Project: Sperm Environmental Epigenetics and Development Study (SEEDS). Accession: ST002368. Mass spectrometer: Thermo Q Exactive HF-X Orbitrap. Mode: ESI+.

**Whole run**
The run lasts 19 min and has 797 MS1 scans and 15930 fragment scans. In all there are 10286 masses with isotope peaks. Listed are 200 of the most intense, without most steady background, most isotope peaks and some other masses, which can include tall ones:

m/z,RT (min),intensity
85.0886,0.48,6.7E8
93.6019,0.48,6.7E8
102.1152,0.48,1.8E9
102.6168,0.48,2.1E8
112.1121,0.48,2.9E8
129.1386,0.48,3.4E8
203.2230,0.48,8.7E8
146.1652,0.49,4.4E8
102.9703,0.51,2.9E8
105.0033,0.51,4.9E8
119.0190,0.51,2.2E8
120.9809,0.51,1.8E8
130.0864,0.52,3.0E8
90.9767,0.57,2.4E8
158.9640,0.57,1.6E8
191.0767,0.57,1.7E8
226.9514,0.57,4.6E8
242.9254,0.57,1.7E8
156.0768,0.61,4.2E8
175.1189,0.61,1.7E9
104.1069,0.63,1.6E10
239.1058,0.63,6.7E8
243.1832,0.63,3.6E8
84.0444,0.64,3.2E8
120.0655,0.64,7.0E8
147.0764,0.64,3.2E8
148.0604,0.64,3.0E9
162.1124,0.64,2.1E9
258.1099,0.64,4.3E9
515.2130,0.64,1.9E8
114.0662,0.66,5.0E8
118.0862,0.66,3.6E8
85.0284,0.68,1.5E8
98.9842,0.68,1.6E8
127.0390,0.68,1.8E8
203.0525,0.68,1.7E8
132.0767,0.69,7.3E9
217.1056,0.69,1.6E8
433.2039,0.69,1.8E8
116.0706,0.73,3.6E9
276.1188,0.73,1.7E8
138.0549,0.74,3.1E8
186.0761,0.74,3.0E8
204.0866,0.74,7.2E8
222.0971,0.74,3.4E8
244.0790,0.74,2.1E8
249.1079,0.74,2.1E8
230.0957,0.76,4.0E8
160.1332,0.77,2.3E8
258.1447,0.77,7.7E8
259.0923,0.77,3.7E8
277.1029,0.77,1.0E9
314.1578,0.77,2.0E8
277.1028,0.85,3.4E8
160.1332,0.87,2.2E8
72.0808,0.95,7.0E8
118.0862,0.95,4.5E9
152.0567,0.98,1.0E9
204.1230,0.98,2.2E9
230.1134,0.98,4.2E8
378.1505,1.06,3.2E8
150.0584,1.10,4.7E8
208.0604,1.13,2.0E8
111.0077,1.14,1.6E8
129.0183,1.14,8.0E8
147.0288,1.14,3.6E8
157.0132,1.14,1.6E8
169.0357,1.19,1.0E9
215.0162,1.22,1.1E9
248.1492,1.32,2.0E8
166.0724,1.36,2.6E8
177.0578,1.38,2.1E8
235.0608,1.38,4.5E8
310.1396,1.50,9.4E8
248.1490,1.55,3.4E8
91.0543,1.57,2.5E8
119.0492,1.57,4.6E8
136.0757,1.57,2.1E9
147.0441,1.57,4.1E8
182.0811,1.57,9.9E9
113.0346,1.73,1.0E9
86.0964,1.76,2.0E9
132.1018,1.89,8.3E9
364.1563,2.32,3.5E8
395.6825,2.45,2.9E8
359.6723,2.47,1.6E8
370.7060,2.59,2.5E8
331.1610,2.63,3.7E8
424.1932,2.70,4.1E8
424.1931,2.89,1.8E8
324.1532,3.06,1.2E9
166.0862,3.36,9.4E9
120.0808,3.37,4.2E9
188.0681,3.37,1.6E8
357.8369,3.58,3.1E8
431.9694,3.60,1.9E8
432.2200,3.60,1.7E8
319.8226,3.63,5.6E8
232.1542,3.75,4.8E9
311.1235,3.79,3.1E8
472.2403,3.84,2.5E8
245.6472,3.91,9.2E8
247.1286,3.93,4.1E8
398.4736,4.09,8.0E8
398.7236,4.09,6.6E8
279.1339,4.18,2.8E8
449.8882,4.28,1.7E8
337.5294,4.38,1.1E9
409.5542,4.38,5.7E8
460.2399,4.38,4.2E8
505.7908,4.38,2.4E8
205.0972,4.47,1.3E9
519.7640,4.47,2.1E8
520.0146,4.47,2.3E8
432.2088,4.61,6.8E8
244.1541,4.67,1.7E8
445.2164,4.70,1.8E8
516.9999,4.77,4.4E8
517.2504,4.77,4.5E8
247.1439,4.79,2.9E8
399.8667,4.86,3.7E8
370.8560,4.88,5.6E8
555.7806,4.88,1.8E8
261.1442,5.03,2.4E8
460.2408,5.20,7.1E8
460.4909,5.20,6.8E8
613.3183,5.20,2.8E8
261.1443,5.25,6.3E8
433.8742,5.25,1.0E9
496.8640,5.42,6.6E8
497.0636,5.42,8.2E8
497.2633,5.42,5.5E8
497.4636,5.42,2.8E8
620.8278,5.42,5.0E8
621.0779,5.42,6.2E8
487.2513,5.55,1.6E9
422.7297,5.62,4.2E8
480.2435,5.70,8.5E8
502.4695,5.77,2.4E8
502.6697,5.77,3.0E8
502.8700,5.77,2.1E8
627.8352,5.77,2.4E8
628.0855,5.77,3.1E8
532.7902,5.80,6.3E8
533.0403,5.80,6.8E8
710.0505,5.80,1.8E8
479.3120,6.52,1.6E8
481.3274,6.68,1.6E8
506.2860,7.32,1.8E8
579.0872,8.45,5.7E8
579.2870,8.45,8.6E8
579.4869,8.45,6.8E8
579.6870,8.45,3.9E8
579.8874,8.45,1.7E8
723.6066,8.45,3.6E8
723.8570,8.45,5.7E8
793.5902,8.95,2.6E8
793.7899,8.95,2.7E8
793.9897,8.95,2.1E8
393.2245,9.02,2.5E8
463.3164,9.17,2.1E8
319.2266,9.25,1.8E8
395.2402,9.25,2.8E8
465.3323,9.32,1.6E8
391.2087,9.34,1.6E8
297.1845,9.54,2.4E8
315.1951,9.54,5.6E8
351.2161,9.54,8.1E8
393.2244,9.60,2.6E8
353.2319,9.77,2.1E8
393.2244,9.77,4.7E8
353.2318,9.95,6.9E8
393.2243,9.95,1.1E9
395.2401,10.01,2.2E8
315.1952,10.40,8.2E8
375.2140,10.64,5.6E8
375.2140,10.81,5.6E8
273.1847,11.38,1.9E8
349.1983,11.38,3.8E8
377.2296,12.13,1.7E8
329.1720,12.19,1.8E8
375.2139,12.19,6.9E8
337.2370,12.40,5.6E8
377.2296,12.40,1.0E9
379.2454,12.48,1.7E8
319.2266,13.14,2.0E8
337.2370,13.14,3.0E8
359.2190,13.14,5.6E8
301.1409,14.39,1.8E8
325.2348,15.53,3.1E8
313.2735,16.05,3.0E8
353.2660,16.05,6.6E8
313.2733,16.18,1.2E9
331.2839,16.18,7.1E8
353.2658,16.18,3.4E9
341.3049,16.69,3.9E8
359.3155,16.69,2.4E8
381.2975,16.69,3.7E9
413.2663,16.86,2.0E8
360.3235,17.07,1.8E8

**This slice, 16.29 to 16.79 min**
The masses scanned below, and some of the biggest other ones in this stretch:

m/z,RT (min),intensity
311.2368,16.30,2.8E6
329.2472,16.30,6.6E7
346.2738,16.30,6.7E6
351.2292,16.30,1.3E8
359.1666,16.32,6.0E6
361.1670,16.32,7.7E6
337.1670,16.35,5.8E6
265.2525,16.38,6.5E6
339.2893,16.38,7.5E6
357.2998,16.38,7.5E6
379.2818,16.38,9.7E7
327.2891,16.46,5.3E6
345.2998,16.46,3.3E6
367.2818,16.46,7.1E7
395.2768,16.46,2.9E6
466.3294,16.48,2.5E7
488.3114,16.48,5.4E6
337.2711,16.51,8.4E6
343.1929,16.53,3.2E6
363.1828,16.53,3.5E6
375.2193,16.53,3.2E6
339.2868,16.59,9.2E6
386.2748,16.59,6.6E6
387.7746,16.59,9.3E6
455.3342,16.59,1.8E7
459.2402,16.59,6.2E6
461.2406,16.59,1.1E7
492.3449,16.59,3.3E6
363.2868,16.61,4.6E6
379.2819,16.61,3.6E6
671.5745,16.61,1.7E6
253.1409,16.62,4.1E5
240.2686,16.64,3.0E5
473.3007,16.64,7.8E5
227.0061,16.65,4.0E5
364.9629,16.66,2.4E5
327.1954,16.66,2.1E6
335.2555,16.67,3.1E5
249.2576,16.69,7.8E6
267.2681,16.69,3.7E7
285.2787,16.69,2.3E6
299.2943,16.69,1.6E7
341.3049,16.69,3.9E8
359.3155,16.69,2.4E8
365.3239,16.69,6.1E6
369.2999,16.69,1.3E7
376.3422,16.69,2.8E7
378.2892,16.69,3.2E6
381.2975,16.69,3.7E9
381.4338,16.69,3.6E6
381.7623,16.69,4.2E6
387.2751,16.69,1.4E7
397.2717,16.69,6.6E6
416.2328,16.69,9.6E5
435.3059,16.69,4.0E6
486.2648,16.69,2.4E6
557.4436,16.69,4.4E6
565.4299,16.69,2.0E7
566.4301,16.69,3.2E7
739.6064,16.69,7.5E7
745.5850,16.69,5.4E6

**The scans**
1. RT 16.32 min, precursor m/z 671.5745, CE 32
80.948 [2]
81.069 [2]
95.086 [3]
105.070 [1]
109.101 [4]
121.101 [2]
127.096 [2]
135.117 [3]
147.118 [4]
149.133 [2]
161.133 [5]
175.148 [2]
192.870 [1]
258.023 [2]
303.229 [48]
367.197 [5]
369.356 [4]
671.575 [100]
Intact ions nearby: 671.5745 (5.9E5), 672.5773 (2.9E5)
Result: A weak lead: CE 18:2, C45H76O2, [M+Na]+. Estimated probability 0.56.
Annotated peaks: 671.575 = C45H76NaO2+ precursor; 303.229 = C18H32NaO2+; 161.133 = C12H17+; 147.118 = C11H15+; 135.117 = C10H15+; 121.101 = C9H13+; 109.101 = C8H13+; 95.086 = C7H11+; 81.069 = C6H9+

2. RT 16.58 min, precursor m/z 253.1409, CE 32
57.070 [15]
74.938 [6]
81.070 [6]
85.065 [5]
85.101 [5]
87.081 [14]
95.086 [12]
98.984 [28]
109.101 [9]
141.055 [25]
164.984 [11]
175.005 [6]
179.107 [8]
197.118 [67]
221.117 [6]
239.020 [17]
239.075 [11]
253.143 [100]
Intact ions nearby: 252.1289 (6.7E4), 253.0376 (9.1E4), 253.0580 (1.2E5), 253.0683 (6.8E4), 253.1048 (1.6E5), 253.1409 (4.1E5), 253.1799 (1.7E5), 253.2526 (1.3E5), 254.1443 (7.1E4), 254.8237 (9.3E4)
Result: Best ion formula, uncertain: C12H22NaO4+. This spectrum alone may not be enough to confirm it. Estimated probability 0.66. The spectrum may be mixed.
Annotated peaks: 253.143 = C12H22NaO4+ precursor; 197.118 = C11H17O3+; 179.107 = C11H15O2+; 141.055 = C7H9O3+; 109.101 = C8H13+ (loss of C4H9NaO4); 95.086 = C7H11+ (loss of C5H11NaO4); 87.081 = C5H11O+ (loss of C7H11NaO3); 85.101 = C6H13+ (loss of C6H9NaO4); 85.065 = C5H9O+ (loss of C7H13NaO3); 81.070 = C6H9+ (loss of C6H13NaO4); 57.070 = C4H9+ (loss of C8H13NaO4)

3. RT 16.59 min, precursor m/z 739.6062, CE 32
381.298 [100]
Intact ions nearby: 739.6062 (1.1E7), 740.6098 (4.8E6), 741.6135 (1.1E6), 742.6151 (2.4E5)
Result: Composition C42H84NaO8+; not identified further. A better scan would help confirm this. Estimated probability 0.94.
Annotated peaks: 381.298 = C21H42NaO4+

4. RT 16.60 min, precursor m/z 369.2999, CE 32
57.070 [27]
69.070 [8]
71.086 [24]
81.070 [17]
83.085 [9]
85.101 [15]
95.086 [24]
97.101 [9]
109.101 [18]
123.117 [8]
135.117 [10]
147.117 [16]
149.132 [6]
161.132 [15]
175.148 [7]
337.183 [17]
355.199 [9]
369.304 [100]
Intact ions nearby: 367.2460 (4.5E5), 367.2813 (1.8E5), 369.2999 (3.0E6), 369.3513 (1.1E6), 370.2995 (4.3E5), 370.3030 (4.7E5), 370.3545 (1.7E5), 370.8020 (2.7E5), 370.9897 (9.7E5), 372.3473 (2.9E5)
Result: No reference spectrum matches. Tentative formulas, best first: C22H41O4+, score 0.82. Top candidate: [M+H]+ of C22H40O4. Assuming C22H41O4+: peaks explained: 175.148 C13H19+, 161.132 C12H17+, 149.132 C11H17+, 147.117 C11H15+, 135.117 C10H15+, 123.117 C9H15+, 109.101 C8H13+, 97.101 C7H13+, 95.086 C7H11+, 85.101 C6H13+, 83.085 C6H11+, 81.070 C6H9+, 71.086 C5H11+, 69.070 C5H9+, 57.070 C4H9+.

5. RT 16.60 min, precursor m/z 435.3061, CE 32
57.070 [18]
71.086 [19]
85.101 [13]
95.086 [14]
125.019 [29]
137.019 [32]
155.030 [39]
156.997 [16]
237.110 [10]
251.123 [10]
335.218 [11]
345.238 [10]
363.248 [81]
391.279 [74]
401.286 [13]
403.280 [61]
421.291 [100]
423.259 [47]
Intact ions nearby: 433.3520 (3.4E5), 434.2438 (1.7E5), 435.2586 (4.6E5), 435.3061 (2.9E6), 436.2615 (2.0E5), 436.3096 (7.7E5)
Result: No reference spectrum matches. Tentative formulas, best first: C21H43N2O7+, score 0.65. Assuming C21H43N2O7+: peaks explained: 421.291 C20H41N2O7+, 403.280 C20H39N2O6+, 391.279 C19H39N2O6+, 363.248 C17H35N2O6+, 345.238 C17H33N2O5+, 335.218 C15H31N2O6+, 251.123 C9H19N2O6+, 155.030 C2H7N2O6+, 137.019 C2H5N2O5+, 95.086 C7H11+, 85.101 C6H13+, 71.086 C5H11+, 57.070 C4H9+. Neutral losses: CH4O to 403.280.

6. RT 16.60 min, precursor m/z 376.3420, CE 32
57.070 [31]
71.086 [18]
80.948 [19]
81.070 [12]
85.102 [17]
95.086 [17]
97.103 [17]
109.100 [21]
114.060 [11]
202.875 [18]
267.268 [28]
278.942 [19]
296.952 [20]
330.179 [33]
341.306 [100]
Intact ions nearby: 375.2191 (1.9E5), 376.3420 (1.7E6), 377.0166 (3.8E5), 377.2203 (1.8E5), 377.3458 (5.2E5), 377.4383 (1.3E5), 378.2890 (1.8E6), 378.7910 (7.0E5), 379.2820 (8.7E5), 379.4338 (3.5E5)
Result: Probably MG 18:0, C21H42O4, as [M+NH4]+. Estimated probability 0.81.
Annotated peaks: 341.306 = C21H41O3+ (loss of H2O + NH3); 267.268 = C18H35O+; 109.100 = C8H13+; 95.086 = C7H11+; 85.102 = C6H13+; 81.070 = C6H9+; 71.086 = C5H11+; 57.070 = C4H9+

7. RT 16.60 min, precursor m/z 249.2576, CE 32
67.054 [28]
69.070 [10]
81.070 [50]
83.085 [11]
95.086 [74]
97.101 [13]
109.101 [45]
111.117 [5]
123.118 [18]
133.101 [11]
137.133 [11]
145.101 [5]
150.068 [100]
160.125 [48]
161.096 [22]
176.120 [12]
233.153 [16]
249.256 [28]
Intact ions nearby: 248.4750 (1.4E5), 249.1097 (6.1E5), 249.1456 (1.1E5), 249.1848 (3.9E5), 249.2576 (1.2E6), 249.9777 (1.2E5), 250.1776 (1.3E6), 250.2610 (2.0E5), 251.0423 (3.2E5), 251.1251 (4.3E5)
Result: Composition C18H33+; not identified further. Estimated probability 0.98. The spectrum may be mixed.
Annotated peaks: 249.256 = C18H33+ precursor; 137.133 = C10H17+ (loss of C8H16); 123.118 = C9H15+ (loss of C9H18); 111.117 = C8H15+ (loss of C10H18); 109.101 = C8H13+ (loss of C10H20); 97.101 = C7H13+ (loss of C11H20); 95.086 = C7H11+ (loss of C11H22); 83.085 = C6H11+ (loss of C12H22); 81.070 = C6H9+ (loss of C12H24); 69.070 = C5H9+ (loss of C13H24); 67.054 = C5H7+ (loss of C13H26)
Chance of each structure for C18H34O [M+H-H2O]+: octadeca-10,12-dien-9-ol, CCCCCC=CC=CC(O)CCCCCCCC (0.13); octadeca-9,12-dien-8-ol, CCCCCC=CCC=CC(O)CCCCCCC (0.11); octadeca-8,10-dien-7-ol, CCCCCCCC=CC=CC(O)CCCCCC (0.11); octadeca-7,9-dien-6-ol, CCCCCCCCC=CC=CC(O)CCCCC (0.05); something else (0.60)

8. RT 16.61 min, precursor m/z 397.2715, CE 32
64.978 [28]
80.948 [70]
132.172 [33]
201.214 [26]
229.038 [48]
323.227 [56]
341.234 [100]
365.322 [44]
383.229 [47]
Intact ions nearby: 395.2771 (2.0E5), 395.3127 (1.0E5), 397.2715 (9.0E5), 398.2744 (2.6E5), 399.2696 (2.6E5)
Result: Comes out with scan 6, and together they fit one molecule, C21H42O4, as [M+NH4]+ there and [M+K]+ here. The ion is then C21H42KO4+.

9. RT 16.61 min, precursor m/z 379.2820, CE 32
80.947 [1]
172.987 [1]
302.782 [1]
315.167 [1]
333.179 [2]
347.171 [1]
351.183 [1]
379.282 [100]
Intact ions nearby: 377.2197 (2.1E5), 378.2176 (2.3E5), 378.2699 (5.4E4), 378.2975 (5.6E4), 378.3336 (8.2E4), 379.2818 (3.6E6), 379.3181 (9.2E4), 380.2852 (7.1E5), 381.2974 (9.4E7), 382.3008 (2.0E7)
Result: Composition C21H40NaO4+; not identified further. Another ion of the same compound would help confirm this.

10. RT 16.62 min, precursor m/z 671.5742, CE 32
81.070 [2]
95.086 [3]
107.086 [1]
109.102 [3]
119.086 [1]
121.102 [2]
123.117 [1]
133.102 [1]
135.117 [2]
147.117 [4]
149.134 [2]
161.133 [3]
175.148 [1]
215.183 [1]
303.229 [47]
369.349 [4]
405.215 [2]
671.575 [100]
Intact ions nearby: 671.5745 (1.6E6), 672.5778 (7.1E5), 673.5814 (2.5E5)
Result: A weak lead: CE 18:2, C45H76O2, [M+Na]+. Estimated probability 0.56.
Annotated peaks: 671.575 = C45H76NaO2+ precursor; 303.229 = C18H32NaO2+; 161.133 = C12H17+; 147.117 = C11H15+; 135.117 = C10H15+; 109.102 = C8H13+; 95.086 = C7H11+; 81.070 = C6H9+

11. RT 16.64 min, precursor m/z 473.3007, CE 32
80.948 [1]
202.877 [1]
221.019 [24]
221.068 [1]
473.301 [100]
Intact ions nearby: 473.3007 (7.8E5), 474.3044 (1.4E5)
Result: Best ion formula, uncertain: C23H47NaO6P+. Another ion of the same compound would help confirm this. Estimated probability 0.89.
Annotated peaks: 473.301 = C23H47NaO6P+ precursor; 221.019 = C5H11NaO6P+

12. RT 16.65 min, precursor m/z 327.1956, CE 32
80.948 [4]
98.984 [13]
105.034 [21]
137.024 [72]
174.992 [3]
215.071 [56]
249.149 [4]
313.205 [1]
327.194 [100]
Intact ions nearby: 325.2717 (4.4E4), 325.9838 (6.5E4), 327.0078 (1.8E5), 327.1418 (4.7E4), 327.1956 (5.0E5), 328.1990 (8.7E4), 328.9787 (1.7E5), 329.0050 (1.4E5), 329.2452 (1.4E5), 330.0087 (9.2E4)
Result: Composition C21H27O3+; not identified further. Estimated probability 1.00. Likely class: Benzene and substituted derivatives.
Annotated peaks: 327.194 = C21H27O3+ precursor; 249.149 = C15H21O3+ (loss of C6H6); 215.071 = C13H11O3+ (loss of C8H16); 137.024 = C7H5O3+ (loss of C14H22); 105.034 = C7H5O+

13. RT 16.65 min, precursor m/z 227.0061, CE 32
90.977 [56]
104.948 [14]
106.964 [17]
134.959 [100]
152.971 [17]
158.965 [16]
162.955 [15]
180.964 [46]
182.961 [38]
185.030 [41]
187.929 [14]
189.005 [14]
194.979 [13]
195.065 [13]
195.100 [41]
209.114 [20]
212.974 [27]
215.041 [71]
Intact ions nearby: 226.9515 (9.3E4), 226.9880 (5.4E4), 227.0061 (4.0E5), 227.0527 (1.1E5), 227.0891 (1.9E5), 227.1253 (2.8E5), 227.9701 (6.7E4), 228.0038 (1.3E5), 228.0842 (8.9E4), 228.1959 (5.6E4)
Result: Probably not a sample metabolite as such: nickel adduct ion, NiC6H12NO3Na+. Estimated probability 0.52. The spectrum may be mixed.

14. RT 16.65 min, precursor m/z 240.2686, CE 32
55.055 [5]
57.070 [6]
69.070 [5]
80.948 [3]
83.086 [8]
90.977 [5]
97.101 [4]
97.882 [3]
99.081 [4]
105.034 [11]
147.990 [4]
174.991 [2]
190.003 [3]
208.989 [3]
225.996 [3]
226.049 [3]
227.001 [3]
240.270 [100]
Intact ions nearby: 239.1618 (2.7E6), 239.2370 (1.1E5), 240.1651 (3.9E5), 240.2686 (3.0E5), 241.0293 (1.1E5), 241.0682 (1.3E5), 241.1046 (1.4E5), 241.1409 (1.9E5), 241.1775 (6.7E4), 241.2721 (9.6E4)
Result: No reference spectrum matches. No confident formula. By mass alone: 97.101 C7H13+, 83.086 C6H11+, 69.070 C5H9+, 57.070 C4H9+, 55.055 C4H7+. The spectrum may be mixed.

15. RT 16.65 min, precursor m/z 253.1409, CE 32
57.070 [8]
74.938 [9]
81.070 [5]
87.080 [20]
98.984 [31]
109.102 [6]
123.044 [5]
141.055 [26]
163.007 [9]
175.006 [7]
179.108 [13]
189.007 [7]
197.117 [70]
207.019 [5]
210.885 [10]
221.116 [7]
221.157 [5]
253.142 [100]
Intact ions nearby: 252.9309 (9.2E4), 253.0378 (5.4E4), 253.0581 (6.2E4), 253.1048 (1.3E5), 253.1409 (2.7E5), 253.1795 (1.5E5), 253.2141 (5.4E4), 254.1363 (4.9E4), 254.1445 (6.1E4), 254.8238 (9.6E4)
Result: Best ion formula, uncertain: C12H22NaO4+. Estimated probability 0.64. The spectrum may be mixed.
Annotated peaks: 253.142 = C12H22NaO4+ precursor; 197.117 = C11H17O3+; 141.055 = C7H9O3+; 123.044 = C7H7O2+; 109.102 = C8H13+ (loss of C4H9NaO4); 87.080 = C5H11O+ (loss of C7H11NaO3); 81.070 = C6H9+ (loss of C6H13NaO4); 57.070 = C4H9+ (loss of C8H13NaO4)
Chance of each structure for C12H22O4 [M+Na]+: Dodecanedioic acid, O=C(O)CCCCCCCCCCC(=O)O (0.40); something else (0.60)

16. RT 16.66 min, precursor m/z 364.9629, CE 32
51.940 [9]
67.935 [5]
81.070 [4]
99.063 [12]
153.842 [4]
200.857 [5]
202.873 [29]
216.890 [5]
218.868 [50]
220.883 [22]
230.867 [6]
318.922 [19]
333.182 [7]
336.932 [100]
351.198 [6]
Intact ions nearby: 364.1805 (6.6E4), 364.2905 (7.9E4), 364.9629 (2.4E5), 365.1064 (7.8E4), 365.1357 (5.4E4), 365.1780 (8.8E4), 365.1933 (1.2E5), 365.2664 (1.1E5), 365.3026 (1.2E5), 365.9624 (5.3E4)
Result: Reads as inorganic or metal-containing ion. Estimated probability 0.80. The spectrum may be mixed.

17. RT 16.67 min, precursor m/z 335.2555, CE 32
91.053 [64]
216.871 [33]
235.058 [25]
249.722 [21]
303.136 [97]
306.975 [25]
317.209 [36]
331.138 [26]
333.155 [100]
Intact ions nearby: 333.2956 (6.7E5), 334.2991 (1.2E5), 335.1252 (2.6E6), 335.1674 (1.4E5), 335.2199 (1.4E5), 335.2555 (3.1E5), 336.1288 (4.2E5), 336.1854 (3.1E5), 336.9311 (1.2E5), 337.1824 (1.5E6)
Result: Composition C19H36NaO3+; not identified further. Another ion of the same compound would help confirm this. The spectrum may be mixed.

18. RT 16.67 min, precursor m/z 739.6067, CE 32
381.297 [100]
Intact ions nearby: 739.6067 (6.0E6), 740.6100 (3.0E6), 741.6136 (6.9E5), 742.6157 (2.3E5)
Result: Comes out with scan 6, and the two masses fit one molecule, C21H42O4, as [M+NH4]+ there and [2M+Na]+ here. That would make the ion C42H84NaO8+.
Annotated peaks: 381.297 = C21H42NaO4+

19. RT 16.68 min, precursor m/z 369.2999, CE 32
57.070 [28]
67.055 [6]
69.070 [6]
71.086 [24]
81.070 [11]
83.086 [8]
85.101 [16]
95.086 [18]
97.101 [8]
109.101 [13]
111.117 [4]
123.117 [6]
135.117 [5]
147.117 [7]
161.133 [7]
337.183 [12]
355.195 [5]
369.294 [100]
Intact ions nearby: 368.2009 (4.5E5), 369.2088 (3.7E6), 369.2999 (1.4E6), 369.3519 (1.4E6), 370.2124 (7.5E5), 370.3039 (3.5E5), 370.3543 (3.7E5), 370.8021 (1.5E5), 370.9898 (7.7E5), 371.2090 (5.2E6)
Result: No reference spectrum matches. Tentative formulas, best first: C22H41O4+, score 0.87. Top candidate: [M+H]+ of C22H40O4. Assuming C22H41O4+: assigned product ions: 161.133 C12H17+, 147.117 C11H15+, 135.117 C10H15+, 123.117 C9H15+, 111.117 C8H15+, 109.101 C8H13+, 97.101 C7H13+, 95.086 C7H11+, 85.101 C6H13+, 83.086 C6H11+, 81.070 C6H9+, 71.086 C5H11+, 69.070 C5H9+, 67.055 C5H7+, 57.070 C4H9+. The spectrum may be mixed.

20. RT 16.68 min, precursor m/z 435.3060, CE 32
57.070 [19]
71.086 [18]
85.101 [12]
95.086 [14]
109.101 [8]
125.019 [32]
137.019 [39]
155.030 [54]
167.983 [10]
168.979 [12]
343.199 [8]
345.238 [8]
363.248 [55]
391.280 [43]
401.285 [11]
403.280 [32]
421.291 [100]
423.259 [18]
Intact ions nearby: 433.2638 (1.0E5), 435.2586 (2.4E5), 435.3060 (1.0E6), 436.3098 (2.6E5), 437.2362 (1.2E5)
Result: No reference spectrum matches. No confident formula. Neutral losses: CH4O to 403.280. By mass alone: 109.101 C8H13+, 95.086 C7H11+, 85.101 C6H13+, 71.086 C5H11+, 57.070 C4H9+.

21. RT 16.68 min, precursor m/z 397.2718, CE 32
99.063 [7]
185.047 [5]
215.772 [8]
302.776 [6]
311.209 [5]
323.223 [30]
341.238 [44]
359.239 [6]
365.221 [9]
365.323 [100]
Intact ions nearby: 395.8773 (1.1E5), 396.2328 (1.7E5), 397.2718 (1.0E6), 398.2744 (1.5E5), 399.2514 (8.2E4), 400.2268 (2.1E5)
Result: Appears at about the same time as scan 6, and together they fit one molecule, C21H42O4, as [M+NH4]+ there and [M+K]+ here. The ion is then C21H42KO4+.

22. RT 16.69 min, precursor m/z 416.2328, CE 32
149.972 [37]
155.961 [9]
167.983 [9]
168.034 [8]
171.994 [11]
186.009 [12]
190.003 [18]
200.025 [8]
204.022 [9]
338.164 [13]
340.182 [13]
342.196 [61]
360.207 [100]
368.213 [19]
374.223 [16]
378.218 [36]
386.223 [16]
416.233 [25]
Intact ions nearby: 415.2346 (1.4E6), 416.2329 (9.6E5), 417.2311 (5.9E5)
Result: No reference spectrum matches. No confident formula. Neutral losses: CH2O to 386.223, C2H2O to 374.223.

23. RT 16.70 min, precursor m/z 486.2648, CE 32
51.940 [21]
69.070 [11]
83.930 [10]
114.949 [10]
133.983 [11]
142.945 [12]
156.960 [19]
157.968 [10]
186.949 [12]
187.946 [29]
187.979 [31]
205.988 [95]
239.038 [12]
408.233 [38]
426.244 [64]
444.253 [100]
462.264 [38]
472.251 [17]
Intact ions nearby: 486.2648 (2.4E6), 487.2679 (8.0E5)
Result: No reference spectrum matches. No confident formula. Neutral losses: C2H2O to 444.253, C2H4O2 to 426.244. By mass alone: 69.070 C5H9+.

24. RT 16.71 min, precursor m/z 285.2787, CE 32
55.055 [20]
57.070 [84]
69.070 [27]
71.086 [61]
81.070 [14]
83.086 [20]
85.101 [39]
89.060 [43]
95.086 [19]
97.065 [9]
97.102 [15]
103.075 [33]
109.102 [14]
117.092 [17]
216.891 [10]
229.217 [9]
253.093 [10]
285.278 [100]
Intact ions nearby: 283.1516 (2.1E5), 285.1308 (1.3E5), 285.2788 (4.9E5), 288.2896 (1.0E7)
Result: [M+H]+ of C18H36O2; a weak lead is stearic acid, CCCCCCCCCCCCCCCCCC(=O)O or something close to it. Estimated probability 0.51.
Annotated peaks: 285.278 = C18H37O2+ precursor; 229.217 = C14H29O2+ (loss of C4H8); 117.092 = C6H13O2+ (loss of C12H24); 109.102 = C8H13+; 103.075 = C5H11O2+ (loss of C13H26); 97.102 = C7H13+ (loss of C11H24O2); 97.065 = C6H9O+; 95.086 = C7H11+; 85.101 = C6H13+; 83.086 = C6H11+; 81.070 = C6H9+; 71.086 = C5H11+; 69.070 = C5H9+; 57.070 = C4H9+; 55.055 = C4H7+

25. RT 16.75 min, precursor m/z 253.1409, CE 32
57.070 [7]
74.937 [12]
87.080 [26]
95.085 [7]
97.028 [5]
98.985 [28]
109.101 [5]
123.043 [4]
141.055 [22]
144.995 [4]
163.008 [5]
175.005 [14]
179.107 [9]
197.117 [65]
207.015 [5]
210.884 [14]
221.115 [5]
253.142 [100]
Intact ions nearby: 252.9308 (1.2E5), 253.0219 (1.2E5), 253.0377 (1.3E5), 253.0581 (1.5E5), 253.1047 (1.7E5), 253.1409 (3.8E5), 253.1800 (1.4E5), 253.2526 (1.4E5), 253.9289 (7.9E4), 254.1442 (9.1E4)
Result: Best ion formula, uncertain: C12H22NaO4+. Estimated probability 0.64. The spectrum may be mixed.
Annotated peaks: 253.142 = C12H22NaO4+ precursor; 221.115 = C11H18NaO3+ (loss of CH4O); 197.117 = C11H17O3+; 179.107 = C11H15O2+; 141.055 = C7H9O3+; 123.043 = C7H7O2+; 109.101 = C8H13+ (loss of C4H9NaO4); 97.028 = C5H5O2+; 95.085 = C7H11+ (loss of C5H11NaO4); 87.080 = C5H11O+ (loss of C7H11NaO3); 57.070 = C4H9+ (loss of C8H13NaO4)
Chance of each structure for C12H22O4 [M+Na]+: Dodecanedioic acid, O=C(O)CCCCCCCCCCC(=O)O (0.40); something else (0.60)

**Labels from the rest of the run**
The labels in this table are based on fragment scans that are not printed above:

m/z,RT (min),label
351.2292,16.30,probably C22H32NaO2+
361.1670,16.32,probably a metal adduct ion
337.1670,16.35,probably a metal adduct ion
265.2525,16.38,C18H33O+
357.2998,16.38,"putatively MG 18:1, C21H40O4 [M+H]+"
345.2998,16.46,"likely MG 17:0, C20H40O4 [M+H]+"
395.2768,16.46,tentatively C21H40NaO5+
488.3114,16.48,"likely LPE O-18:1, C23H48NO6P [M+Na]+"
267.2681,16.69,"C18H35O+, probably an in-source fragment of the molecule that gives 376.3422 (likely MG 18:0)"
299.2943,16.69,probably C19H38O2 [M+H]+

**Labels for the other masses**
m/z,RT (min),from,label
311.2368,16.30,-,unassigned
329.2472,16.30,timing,probably [M+H]+ of the molecule that gives 351.2292 (C22H32O2)
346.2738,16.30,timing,probably [M+NH4]+ of the molecule that gives 351.2292 (C22H32O2)
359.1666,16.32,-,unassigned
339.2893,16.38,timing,probably [M+H-H2O]+ of the molecule that gives 357.2998 (putatively MG 18:1)
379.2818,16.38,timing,probably [M+Na]+ of the molecule that gives 357.2998 (putatively MG 18:1)
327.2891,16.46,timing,probably [M+H-H2O]+ of the molecule that gives 345.2998 (likely MG 17:0)
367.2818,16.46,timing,probably [M+Na]+ of the molecule that gives 345.2998 (likely MG 17:0)
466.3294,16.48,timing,probably [M+H]+ of the molecule that gives 488.3114 (likely LPE O-18:1)
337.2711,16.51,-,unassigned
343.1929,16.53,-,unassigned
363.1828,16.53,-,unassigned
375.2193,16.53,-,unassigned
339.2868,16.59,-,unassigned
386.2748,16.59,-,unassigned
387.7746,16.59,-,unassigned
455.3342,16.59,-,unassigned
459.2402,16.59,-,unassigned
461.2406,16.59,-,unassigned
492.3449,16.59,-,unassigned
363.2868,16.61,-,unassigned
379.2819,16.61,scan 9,probably C21H40NaO4+
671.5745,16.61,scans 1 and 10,"tentatively CE 18:2, C45H76O2 [M+Na]+"
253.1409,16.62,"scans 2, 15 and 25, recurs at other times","tentatively C12H22NaO4+ (the spectrum may be mixed) (perhaps background, or a peak's tail)"
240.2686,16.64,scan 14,unassigned
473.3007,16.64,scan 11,tentatively C23H47NaO6P+
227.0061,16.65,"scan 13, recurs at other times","probably a nickel adduct ion (perhaps background, or a peak's tail)"
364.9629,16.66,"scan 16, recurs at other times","probably an inorganic or metal-containing ion (perhaps background, or a peak's tail)"
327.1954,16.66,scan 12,C21H27O3+
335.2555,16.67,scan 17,probably C19H36NaO3+ (the spectrum may be mixed)
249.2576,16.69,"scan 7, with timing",probably [M+H-2H2O]+ of the molecule that gives 285.2787 (tentatively stearic acid or an isomer)
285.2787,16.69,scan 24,"tentatively stearic acid or an isomer, C18H36O2 [M+H]+"
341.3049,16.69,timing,probably [M+H-H2O]+ of the molecule that gives 376.3422 (likely MG 18:0)
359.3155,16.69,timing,probably [M+H]+ of the molecule that gives 376.3422 (likely MG 18:0)
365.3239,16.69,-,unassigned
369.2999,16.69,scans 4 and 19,unassigned
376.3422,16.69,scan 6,"likely MG 18:0, C21H42O4 [M+NH4]+"
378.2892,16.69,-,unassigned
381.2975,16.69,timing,probably [M+Na]+ of the molecule that gives 376.3422 (likely MG 18:0)
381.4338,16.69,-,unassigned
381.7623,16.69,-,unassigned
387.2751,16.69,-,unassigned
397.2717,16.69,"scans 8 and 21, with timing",probably [M+K]+ of the molecule that gives 376.3422 (likely MG 18:0)
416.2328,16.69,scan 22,unassigned
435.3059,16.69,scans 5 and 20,unassigned
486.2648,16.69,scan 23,unassigned
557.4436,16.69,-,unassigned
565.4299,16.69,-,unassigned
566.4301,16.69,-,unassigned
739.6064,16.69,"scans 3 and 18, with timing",probably [2M+Na]+ of the molecule that gives 376.3422 (likely MG 18:0)
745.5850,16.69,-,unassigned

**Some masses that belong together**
- At 16.30 min, 3 masses probably come from one molecule, C22H32O2: 351.2292 [M+Na]+, 329.2472 [M+H]+ and 346.2738 [M+NH4]+.
- At 16.38 min, 3 masses probably come from one molecule, putatively MG 18:1 (C21H40O4): 357.2998 [M+H]+, 379.2818 [M+Na]+ and 339.2893 [M+H-H2O]+.
- At 16.46 min, 3 masses probably come from one molecule, likely MG 17:0 (C20H40O4): 345.2998 [M+H]+, 367.2818 [M+Na]+ and 327.2891 [M+H-H2O]+.
- At 16.48 min, 2 masses probably come from one molecule, likely LPE O-18:1 (C23H48NO6P): 488.3114 [M+Na]+ and 466.3294 [M+H]+.
- At 16.69 min, 7 masses probably come from one molecule, likely MG 18:0 (C21H42O4): 376.3422 [M+NH4]+, 359.3155 [M+H]+, 381.2975 [M+Na]+, 397.2717 [M+K]+, 341.3049 [M+H-H2O]+, 739.6064 [2M+Na]+ and 267.2681 fragment.
- At 16.69 min, 2 masses probably come from one molecule, tentatively stearic acid or an isomer (C18H36O2): 285.2787 [M+H]+ and 249.2576 [M+H-2H2O]+.